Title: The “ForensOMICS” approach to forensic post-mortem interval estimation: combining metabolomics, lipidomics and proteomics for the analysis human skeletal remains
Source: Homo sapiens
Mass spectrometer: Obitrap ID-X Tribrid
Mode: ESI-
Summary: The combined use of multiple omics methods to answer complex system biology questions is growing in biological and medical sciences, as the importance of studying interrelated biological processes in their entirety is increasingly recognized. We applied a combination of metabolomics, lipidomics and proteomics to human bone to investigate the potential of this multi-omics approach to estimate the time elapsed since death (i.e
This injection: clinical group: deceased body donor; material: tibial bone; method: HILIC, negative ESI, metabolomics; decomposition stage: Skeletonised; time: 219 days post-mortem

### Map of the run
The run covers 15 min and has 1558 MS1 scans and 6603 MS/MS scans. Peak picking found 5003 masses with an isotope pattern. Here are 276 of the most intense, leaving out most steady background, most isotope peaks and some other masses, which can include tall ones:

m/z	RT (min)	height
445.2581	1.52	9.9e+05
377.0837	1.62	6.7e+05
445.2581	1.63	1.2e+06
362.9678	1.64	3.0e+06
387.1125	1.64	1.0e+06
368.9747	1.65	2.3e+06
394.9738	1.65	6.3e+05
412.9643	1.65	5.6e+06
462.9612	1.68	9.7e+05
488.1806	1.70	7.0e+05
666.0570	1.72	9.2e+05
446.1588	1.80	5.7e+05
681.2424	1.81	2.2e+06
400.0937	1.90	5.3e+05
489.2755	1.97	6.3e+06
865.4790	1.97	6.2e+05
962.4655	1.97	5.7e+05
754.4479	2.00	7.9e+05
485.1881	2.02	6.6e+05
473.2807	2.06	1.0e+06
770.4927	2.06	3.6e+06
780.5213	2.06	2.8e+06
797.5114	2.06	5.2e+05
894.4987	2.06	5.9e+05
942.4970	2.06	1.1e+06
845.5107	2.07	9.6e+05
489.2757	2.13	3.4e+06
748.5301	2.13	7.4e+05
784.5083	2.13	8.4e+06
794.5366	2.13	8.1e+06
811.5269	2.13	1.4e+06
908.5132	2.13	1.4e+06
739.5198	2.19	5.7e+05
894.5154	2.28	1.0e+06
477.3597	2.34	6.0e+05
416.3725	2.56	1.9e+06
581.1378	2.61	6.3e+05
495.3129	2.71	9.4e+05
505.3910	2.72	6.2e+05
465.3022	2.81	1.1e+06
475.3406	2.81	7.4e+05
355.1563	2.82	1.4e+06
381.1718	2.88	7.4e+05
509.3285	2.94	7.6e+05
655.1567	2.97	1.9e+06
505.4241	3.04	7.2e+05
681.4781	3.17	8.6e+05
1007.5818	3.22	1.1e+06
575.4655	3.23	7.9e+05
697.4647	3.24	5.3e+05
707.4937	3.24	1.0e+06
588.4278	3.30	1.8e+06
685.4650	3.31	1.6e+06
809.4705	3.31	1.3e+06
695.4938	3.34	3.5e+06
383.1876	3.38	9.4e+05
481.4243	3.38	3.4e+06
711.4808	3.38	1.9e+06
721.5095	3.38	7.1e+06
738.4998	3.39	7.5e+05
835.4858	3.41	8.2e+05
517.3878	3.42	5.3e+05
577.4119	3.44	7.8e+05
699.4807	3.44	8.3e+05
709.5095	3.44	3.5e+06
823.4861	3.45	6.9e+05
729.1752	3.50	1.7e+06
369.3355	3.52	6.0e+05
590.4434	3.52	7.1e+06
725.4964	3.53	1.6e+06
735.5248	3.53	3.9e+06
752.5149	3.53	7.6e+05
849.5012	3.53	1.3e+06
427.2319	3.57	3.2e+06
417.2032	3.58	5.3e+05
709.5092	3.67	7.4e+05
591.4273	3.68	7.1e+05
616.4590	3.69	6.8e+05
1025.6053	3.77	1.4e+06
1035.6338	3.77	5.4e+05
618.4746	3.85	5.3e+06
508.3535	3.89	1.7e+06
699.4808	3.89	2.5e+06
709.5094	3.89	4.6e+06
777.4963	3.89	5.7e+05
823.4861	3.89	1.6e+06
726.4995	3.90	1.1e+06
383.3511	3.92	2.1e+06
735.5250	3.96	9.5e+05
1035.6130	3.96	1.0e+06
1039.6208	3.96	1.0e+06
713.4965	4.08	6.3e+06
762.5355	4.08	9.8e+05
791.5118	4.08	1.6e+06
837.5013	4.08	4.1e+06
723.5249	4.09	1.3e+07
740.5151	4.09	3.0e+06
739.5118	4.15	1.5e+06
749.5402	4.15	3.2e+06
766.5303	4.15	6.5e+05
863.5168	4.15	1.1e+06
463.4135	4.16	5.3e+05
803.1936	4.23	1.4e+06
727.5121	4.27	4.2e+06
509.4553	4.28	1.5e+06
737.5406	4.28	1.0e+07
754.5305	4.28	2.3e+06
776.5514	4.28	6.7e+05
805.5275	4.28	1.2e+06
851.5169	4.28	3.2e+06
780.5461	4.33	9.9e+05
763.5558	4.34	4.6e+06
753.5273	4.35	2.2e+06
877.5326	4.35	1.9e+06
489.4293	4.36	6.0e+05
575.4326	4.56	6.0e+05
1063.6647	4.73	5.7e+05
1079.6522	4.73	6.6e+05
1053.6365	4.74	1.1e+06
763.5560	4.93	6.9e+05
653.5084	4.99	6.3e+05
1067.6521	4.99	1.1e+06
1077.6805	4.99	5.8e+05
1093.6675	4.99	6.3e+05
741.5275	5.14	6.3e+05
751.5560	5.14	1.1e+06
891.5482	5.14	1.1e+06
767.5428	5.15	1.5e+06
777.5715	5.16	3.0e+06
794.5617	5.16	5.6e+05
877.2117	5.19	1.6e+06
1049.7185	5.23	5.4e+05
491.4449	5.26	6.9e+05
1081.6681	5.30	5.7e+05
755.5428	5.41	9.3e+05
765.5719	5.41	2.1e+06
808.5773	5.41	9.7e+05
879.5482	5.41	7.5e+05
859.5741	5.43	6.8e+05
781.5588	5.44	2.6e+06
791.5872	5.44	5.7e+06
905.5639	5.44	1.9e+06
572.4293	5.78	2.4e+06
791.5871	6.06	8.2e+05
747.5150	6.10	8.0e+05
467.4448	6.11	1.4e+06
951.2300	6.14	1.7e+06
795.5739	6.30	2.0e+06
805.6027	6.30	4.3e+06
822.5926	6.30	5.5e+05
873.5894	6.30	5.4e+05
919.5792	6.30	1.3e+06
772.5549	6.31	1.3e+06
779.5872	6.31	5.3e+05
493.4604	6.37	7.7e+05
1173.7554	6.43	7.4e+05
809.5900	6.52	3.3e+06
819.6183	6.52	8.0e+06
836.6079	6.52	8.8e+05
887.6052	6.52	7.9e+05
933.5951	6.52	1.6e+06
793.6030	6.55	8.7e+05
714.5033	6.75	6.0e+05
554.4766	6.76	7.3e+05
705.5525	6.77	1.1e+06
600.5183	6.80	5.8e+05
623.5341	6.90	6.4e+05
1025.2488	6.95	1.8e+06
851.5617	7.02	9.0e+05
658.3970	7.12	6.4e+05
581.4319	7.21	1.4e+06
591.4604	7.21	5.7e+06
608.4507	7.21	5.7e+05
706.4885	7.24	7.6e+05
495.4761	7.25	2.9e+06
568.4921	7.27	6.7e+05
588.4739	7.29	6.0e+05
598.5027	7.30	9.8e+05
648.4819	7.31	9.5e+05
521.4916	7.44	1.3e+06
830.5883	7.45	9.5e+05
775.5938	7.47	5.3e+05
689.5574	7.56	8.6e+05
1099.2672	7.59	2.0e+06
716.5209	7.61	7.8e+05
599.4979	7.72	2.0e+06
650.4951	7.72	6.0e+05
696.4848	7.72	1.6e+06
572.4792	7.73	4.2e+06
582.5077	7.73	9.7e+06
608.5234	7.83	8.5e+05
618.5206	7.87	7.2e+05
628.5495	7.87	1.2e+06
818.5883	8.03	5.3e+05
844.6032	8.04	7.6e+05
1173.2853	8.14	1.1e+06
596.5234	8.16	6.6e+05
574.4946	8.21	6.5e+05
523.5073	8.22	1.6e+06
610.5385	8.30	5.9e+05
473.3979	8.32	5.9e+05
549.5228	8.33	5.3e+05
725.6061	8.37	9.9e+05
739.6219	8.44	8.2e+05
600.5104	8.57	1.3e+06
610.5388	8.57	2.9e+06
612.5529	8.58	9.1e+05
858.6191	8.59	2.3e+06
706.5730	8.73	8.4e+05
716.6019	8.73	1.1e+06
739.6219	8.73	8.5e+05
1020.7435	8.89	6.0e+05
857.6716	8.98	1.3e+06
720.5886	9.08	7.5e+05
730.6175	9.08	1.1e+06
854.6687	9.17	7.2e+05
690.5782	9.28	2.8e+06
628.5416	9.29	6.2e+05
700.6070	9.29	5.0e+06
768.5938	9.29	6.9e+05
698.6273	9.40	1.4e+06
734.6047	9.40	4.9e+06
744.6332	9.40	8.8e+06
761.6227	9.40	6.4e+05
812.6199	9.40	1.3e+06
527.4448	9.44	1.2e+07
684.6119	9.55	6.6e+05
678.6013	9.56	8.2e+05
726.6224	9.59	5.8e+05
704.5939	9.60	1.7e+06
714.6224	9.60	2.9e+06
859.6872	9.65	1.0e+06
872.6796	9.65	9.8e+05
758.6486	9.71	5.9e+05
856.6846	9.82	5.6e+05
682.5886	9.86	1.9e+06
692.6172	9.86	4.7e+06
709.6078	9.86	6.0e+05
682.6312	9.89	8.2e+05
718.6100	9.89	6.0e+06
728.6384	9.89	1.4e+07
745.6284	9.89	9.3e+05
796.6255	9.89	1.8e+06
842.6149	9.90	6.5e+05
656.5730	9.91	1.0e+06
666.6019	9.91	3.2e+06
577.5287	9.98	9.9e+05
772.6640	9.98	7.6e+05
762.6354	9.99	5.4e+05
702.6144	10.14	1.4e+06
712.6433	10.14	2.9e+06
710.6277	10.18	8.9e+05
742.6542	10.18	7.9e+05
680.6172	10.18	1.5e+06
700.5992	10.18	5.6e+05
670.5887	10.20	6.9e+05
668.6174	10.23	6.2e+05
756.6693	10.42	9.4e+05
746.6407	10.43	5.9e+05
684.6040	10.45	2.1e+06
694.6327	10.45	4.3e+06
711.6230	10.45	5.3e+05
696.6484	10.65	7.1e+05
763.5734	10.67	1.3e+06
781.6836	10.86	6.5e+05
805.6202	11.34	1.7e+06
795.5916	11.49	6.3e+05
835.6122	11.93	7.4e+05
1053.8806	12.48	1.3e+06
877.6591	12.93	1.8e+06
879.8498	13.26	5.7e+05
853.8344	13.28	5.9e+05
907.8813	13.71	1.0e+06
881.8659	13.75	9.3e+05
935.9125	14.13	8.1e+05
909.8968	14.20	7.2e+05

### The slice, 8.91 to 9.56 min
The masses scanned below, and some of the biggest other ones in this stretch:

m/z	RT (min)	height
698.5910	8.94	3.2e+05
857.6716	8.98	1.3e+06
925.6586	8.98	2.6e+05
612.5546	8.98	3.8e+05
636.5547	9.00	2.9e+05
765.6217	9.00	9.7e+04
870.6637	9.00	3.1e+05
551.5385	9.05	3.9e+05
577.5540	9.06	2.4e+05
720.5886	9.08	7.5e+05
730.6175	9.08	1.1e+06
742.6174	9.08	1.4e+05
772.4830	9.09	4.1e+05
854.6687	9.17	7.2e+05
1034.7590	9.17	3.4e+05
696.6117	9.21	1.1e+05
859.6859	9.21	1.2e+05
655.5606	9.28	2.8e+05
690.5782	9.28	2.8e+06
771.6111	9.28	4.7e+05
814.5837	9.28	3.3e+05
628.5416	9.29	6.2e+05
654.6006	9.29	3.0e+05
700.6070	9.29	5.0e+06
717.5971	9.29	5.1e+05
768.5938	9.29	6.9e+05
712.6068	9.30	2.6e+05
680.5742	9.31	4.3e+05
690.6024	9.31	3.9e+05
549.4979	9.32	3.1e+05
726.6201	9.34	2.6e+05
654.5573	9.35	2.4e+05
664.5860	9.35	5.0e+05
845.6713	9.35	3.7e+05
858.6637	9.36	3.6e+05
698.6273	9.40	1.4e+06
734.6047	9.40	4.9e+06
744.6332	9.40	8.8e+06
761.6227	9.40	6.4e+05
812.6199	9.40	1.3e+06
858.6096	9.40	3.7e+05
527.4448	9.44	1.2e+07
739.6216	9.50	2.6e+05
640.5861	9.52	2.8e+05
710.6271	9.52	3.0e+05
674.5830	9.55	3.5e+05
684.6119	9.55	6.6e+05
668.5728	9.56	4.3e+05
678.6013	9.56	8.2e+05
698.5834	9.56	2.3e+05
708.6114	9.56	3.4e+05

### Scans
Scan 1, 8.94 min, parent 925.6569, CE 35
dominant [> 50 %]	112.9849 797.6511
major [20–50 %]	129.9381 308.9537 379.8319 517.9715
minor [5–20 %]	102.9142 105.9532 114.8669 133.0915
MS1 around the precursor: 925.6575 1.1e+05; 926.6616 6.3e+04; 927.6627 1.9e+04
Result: Tentative composition C49H95N2NaO10P-. This ion alone may not settle the call.
Peaks:
112.9849 = C2H2NaO4-

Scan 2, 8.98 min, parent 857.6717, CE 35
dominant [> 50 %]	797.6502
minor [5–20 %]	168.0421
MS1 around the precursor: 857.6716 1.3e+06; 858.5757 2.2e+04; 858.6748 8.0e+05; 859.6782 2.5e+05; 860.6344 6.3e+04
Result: [M+HCOO]- of SM 42:2;O2, C47H93N2O6P.
Peaks:
797.6502 = C46H90N2O6P- loss of C2H4O2
168.0421 = C4H11NO4P-

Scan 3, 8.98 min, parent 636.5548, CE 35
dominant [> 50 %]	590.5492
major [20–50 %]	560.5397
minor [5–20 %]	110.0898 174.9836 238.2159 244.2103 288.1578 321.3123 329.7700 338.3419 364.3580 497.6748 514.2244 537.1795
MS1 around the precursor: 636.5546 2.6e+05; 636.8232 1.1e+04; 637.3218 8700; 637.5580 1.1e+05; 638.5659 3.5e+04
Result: Composition C39H74NO5-; not identified further. Class: Fatty Acyls.
Peaks:
590.5492 = C38H72NO3- loss of CH2O2
560.5397 = C37H70NO2- loss of C2H4O3
364.3580 = C24H46NO-
338.3419 = C22H44NO-
321.3123 = C22H41O-
238.2159 = C15H28NO-

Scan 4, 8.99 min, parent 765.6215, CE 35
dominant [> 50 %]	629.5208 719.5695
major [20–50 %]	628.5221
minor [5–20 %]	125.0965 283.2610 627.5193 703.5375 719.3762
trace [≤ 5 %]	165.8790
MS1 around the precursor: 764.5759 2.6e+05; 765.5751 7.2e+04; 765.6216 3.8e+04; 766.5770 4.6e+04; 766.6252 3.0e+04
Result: Tentative composition C46H85O8-. This ion alone may not settle the call. Some main peaks are unassigned, so the spectrum may be mixed. The spectrum may be mixed.

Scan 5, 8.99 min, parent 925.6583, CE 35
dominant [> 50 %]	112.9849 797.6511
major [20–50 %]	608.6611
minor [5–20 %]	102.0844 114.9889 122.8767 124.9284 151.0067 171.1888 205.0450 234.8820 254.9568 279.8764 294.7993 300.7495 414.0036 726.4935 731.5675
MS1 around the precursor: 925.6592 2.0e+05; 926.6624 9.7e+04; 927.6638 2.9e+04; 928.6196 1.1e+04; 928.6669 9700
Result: Elutes with scan 2, and the two masses fit one molecule, C47H93N2O6P, as [M+HCOO]- there and [M+HCOO+HCOONa]- here. That would make the ion C49H95N2NaO10P-.
Peaks:
112.9849 = C2H2NaO4-

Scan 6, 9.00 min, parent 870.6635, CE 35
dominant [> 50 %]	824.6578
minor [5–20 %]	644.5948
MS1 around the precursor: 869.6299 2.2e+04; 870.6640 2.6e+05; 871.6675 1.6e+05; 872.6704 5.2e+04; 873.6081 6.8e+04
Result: Composition C49H92NO11-; not identified further. Class: Sphingolipids.
Peaks:
824.6578 = C48H90NO9- loss of CH2O2
644.5948 = C42H78NO3-

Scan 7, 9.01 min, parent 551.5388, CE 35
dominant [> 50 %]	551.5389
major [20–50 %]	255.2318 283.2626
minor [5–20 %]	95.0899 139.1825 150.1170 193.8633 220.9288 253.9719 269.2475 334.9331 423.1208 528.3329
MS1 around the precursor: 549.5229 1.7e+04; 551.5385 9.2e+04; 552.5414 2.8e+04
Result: Tentative formulas, best first: C36H71O3- 0.40. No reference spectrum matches.

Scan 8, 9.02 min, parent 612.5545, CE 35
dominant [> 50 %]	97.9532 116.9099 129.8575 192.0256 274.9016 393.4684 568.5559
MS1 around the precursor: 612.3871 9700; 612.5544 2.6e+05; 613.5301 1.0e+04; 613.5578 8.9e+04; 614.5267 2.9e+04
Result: Likely inorganic or metal-containing ion.

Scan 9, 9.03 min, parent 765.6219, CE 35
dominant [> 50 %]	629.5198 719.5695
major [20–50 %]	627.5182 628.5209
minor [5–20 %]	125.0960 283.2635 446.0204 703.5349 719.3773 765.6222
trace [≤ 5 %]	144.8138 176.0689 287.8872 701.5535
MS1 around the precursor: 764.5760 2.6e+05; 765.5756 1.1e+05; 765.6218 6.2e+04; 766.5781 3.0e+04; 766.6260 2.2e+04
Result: Tentative composition C46H85O8-. This ion alone may not settle the call. Some main peaks are unassigned, so the spectrum may be mixed. The spectrum may be mixed.

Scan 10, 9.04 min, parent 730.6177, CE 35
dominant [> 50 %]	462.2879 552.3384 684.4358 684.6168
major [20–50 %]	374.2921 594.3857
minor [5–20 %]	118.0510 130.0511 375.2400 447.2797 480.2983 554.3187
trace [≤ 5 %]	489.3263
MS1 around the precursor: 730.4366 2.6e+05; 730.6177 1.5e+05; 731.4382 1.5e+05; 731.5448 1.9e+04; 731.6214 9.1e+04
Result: Tentative composition C42H84NO8-. This ion alone may not settle the call. Some main peaks are unassigned, so the spectrum may be mixed. The spectrum may be mixed.

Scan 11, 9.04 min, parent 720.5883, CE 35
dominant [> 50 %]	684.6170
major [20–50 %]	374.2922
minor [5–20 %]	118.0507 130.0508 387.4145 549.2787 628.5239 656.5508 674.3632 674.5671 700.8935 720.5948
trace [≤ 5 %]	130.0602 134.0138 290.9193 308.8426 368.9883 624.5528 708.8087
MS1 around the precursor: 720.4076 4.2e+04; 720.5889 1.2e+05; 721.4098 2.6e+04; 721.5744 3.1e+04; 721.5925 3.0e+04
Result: A weak lead: Cer 41:0;O5, C41H83NO6, [M+Cl]-.
Peaks:
720.5948 = precursor
684.6170 = C41H82NO6- loss of HCl
374.2922 = C20H40NO5-
130.0508 = C5H8NO3-
118.0507 = C4H8NO3-

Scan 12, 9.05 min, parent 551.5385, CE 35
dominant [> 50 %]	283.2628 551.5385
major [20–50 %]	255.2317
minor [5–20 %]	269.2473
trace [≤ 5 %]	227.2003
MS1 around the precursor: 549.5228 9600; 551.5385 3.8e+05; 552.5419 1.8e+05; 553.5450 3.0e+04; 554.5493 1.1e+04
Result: Likely formula C36H72O3 ([M-H]-, ion C36H71O3-).
Peaks:
551.5385 = precursor
283.2628 = C18H35O2-
269.2473 = C17H33O2-
255.2317 = C16H31O2-
227.2003 = C14H27O2-

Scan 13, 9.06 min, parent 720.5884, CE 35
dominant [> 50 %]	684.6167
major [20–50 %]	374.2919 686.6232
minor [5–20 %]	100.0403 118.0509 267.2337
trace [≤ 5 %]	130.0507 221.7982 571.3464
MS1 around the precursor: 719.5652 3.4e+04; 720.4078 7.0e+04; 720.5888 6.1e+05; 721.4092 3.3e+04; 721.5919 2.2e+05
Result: A weak lead: Cer 41:0;O5, C41H83NO6, [M+Cl]-.
Peaks:
684.6167 = C41H82NO6- loss of HCl
374.2919 = C20H40NO5-
267.2337 = C17H31O2-
130.0507 = C5H8NO3-
118.0509 = C4H8NO3-
100.0403 = C4H6NO2-

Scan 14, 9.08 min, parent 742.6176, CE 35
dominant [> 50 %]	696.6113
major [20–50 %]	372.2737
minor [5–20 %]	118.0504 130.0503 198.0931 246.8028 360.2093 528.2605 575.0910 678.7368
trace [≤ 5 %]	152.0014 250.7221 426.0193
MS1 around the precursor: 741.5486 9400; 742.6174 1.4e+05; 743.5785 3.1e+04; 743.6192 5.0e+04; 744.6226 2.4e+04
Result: Composition C43H84NO8-; not identified further.
Peaks:
696.6113 = C42H82NO6- loss of CH2O2
372.2737 = C20H38NO5-
198.0931 = C13H12NO-
130.0503 = C5H8NO3-
118.0504 = C4H8NO3-

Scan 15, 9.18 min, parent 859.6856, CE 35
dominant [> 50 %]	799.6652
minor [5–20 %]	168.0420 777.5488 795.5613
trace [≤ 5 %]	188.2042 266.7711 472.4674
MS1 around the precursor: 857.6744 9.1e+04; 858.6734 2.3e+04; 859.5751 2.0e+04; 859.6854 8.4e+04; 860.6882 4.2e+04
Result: Lipid: SM 42:1;O2 (C47H95N2O6P, [M+HCOO]-).
Peaks:
799.6652 = C46H92N2O6P- loss of C2H4O2
168.0420 = C4H11NO4P-

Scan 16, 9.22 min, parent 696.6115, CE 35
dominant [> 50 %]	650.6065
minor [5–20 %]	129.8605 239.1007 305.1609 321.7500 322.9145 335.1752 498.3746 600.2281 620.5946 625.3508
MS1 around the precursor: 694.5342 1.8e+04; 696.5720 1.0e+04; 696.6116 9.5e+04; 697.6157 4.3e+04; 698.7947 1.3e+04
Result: Tentative composition C42H82NO6-.
Peaks:
650.6065 = C41H80NO4- loss of CH2O2
620.5946 = C40H78NO3- loss of C2H4O3
498.3746 = C28H52NO6- loss of C14H30

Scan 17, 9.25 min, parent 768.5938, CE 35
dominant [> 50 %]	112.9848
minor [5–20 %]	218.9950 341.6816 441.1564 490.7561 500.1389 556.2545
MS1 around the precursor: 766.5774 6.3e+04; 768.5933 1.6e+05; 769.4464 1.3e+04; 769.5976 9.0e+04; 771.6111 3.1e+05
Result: Composition C42H83NNaO9-; not identified further. This ion alone may not settle the call.
Peaks:
112.9848 = C2H2NaO4-

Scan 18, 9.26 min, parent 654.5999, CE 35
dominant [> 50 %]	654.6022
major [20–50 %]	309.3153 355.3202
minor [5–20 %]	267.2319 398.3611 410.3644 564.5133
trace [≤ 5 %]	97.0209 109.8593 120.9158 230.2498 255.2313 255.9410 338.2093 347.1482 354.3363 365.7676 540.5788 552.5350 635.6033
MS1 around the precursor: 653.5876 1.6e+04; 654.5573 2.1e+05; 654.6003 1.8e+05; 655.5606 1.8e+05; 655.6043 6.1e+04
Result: [M-H]- of Cer 40:0;O4, C40H81NO5. This ion alone may not settle the call.
Peaks:
654.6022 = precursor
552.5350 = C35H70NO3- loss of C5H10O2
410.3644 = C25H48NO3-
398.3611 = C24H48NO3-
355.3202 = C22H43O3-
354.3363 = C22H44NO2-
309.3153 = C21H41O-
267.2319 = C17H31O2-
255.2313 = C16H31O2-
230.2498 = C14H32NO-

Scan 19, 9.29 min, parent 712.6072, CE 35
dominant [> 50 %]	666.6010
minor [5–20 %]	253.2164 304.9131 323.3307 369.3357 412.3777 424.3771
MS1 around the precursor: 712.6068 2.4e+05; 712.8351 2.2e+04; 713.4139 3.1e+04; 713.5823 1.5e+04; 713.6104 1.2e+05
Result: Composition C42H82NO7-; not identified further. Class: Sphingolipids.
Peaks:
666.6010 = C41H80NO5- loss of CH2O2
424.3771 = C26H50NO3-
412.3777 = C25H50NO3-
369.3357 = C23H45O3-
323.3307 = C22H43O-
253.2164 = C16H29O2-

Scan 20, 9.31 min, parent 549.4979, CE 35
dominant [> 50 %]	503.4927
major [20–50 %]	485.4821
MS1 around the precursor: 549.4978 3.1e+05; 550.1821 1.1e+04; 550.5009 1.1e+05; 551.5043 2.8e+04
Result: The ion is best explained as C34H65N2O3-.
Peaks:
503.4927 = C33H63N2O- loss of CH2O2
485.4821 = C33H61N2- loss of CH2O2 + H2O

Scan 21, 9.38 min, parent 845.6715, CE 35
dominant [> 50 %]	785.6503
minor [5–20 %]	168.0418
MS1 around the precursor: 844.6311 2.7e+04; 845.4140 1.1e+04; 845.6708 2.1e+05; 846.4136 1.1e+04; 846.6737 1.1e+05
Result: SM 41:1;O2, C46H93N2O6P, [M+HCOO]-; sphingomyelin by its class-specific fragments.
Peaks:
785.6503 = C45H90N2O6P- loss of C2H4O2
168.0418 = C4H11NO4P-

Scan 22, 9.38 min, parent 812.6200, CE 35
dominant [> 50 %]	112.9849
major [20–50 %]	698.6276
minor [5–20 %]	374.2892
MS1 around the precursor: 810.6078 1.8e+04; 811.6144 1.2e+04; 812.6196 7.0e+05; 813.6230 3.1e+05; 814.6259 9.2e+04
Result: Composition C44H87NNaO10-; not identified further. This ion alone may not settle the call.
Peaks:
698.6276 = C42H84NO6- loss of C2H3NaO4
374.2892 = C20H40NO5-
112.9849 = C2H2NaO4-

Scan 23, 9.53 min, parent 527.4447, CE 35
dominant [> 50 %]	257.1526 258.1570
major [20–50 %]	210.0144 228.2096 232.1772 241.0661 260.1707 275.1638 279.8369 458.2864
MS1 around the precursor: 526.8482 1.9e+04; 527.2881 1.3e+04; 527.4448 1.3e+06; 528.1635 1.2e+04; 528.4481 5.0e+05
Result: Composition C35H59O3-; not identified further. A better scan would help confirm this. Some main peaks are unassigned, so the spectrum may be mixed.

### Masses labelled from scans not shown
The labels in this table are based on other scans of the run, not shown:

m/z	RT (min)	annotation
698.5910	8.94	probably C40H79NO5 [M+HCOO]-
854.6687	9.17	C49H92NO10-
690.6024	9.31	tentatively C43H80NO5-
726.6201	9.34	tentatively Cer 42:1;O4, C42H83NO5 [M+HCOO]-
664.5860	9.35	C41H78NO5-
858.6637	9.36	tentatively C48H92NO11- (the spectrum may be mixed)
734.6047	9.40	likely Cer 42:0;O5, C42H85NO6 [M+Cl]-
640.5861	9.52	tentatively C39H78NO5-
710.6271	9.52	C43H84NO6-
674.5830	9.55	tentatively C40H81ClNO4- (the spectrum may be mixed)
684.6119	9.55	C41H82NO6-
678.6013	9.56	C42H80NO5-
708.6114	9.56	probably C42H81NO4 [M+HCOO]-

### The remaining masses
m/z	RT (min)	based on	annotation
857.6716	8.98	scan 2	SM 42:2;O2, C47H93N2O6P [M+HCOO]-
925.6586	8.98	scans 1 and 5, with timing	probably [M+HCOO+HCOONa]- of the molecule that gives 857.6716 (SM 42:2;O2)
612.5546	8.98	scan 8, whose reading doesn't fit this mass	unlabelled
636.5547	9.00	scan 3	C39H74NO5-
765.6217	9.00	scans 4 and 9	tentatively C46H85O8- (the spectrum may be mixed)
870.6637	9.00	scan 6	C49H92NO11-
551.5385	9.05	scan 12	probably C36H72O3 [M-H]-
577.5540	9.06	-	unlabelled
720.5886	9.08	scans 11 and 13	tentatively Cer 41:0;O5, C41H83NO6 [M+Cl]-
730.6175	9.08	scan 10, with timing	probably [M+HCOO]- of the molecule that gives 720.5886 (tentatively Cer 41:0;O5)
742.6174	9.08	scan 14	C43H84NO8-
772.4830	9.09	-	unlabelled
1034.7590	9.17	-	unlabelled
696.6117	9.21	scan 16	tentatively C42H82NO6-
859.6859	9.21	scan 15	SM 42:1;O2, C47H95N2O6P [M+HCOO]-
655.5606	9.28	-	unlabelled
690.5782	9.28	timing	probably [M+Cl]- of the molecule that gives 654.6006 (likely Cer 40:0;O4)
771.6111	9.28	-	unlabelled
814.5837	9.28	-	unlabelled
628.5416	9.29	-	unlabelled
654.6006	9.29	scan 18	likely Cer 40:0;O4, C40H81NO5 [M-H]-
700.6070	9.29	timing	probably [M+HCOO]- of the molecule that gives 654.6006 (likely Cer 40:0;O4)
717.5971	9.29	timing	probably [M+NO3]- of the molecule that gives 654.6006 (likely Cer 40:0;O4)
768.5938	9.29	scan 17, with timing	probably C42H83NNaO9-, though it may just be [M+CF3COO]- of the molecule that gives 654.6006 (likely Cer 40:0;O4)
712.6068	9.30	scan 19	C42H82NO7-
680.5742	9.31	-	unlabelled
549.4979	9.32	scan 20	C34H65N2O3-
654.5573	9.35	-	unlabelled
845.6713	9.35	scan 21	SM 41:1;O2, C46H93N2O6P [M+HCOO]-
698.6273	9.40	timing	probably [M-H]- of the molecule that gives 734.6047 (likely Cer 42:0;O5)
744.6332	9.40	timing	probably [M+HCOO]- of the molecule that gives 734.6047 (likely Cer 42:0;O5)
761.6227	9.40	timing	probably [M+NO3]- of the molecule that gives 734.6047 (likely Cer 42:0;O5)
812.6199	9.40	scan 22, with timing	probably C44H87NNaO10-, though it may just be [M+CF3COO]- of the molecule that gives 734.6047 (likely Cer 42:0;O5)
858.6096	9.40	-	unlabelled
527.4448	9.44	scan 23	probably C35H59O3- (the spectrum may be mixed)
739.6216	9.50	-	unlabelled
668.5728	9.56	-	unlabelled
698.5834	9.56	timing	probably [M+Cl]- of the molecule that gives 708.6114 (C42H81NO4)

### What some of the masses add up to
- At 8.98 min, 2 masses probably come from one molecule, SM 42:2;O2 (C47H93N2O6P): 857.6716 [M+HCOO]- and 925.6586 [M+HCOO+HCOONa]-.
- At 9.08 min, 2 masses probably come from one molecule, tentatively Cer 41:0;O5 (C41H83NO6): 720.5886 [M+Cl]- and 730.6175 [M+HCOO]-.
- At 9.29 min, 4 masses probably come from one molecule, likely Cer 40:0;O4 (C40H81NO5): 654.6006 [M-H]-, 700.6070 [M+HCOO]-, 690.5782 [M+Cl]- and 717.5971 [M+NO3]-.
- At 9.40 min, 4 masses probably come from one molecule, likely Cer 42:0;O5 (C42H85NO6): 734.6047 [M+Cl]-, 698.6273 [M-H]-, 744.6332 [M+HCOO]- and 761.6227 [M+NO3]-.
- At 9.56 min, 2 masses probably come from one molecule, C42H81NO4: 708.6114 [M+HCOO]- and 698.5834 [M+Cl]-.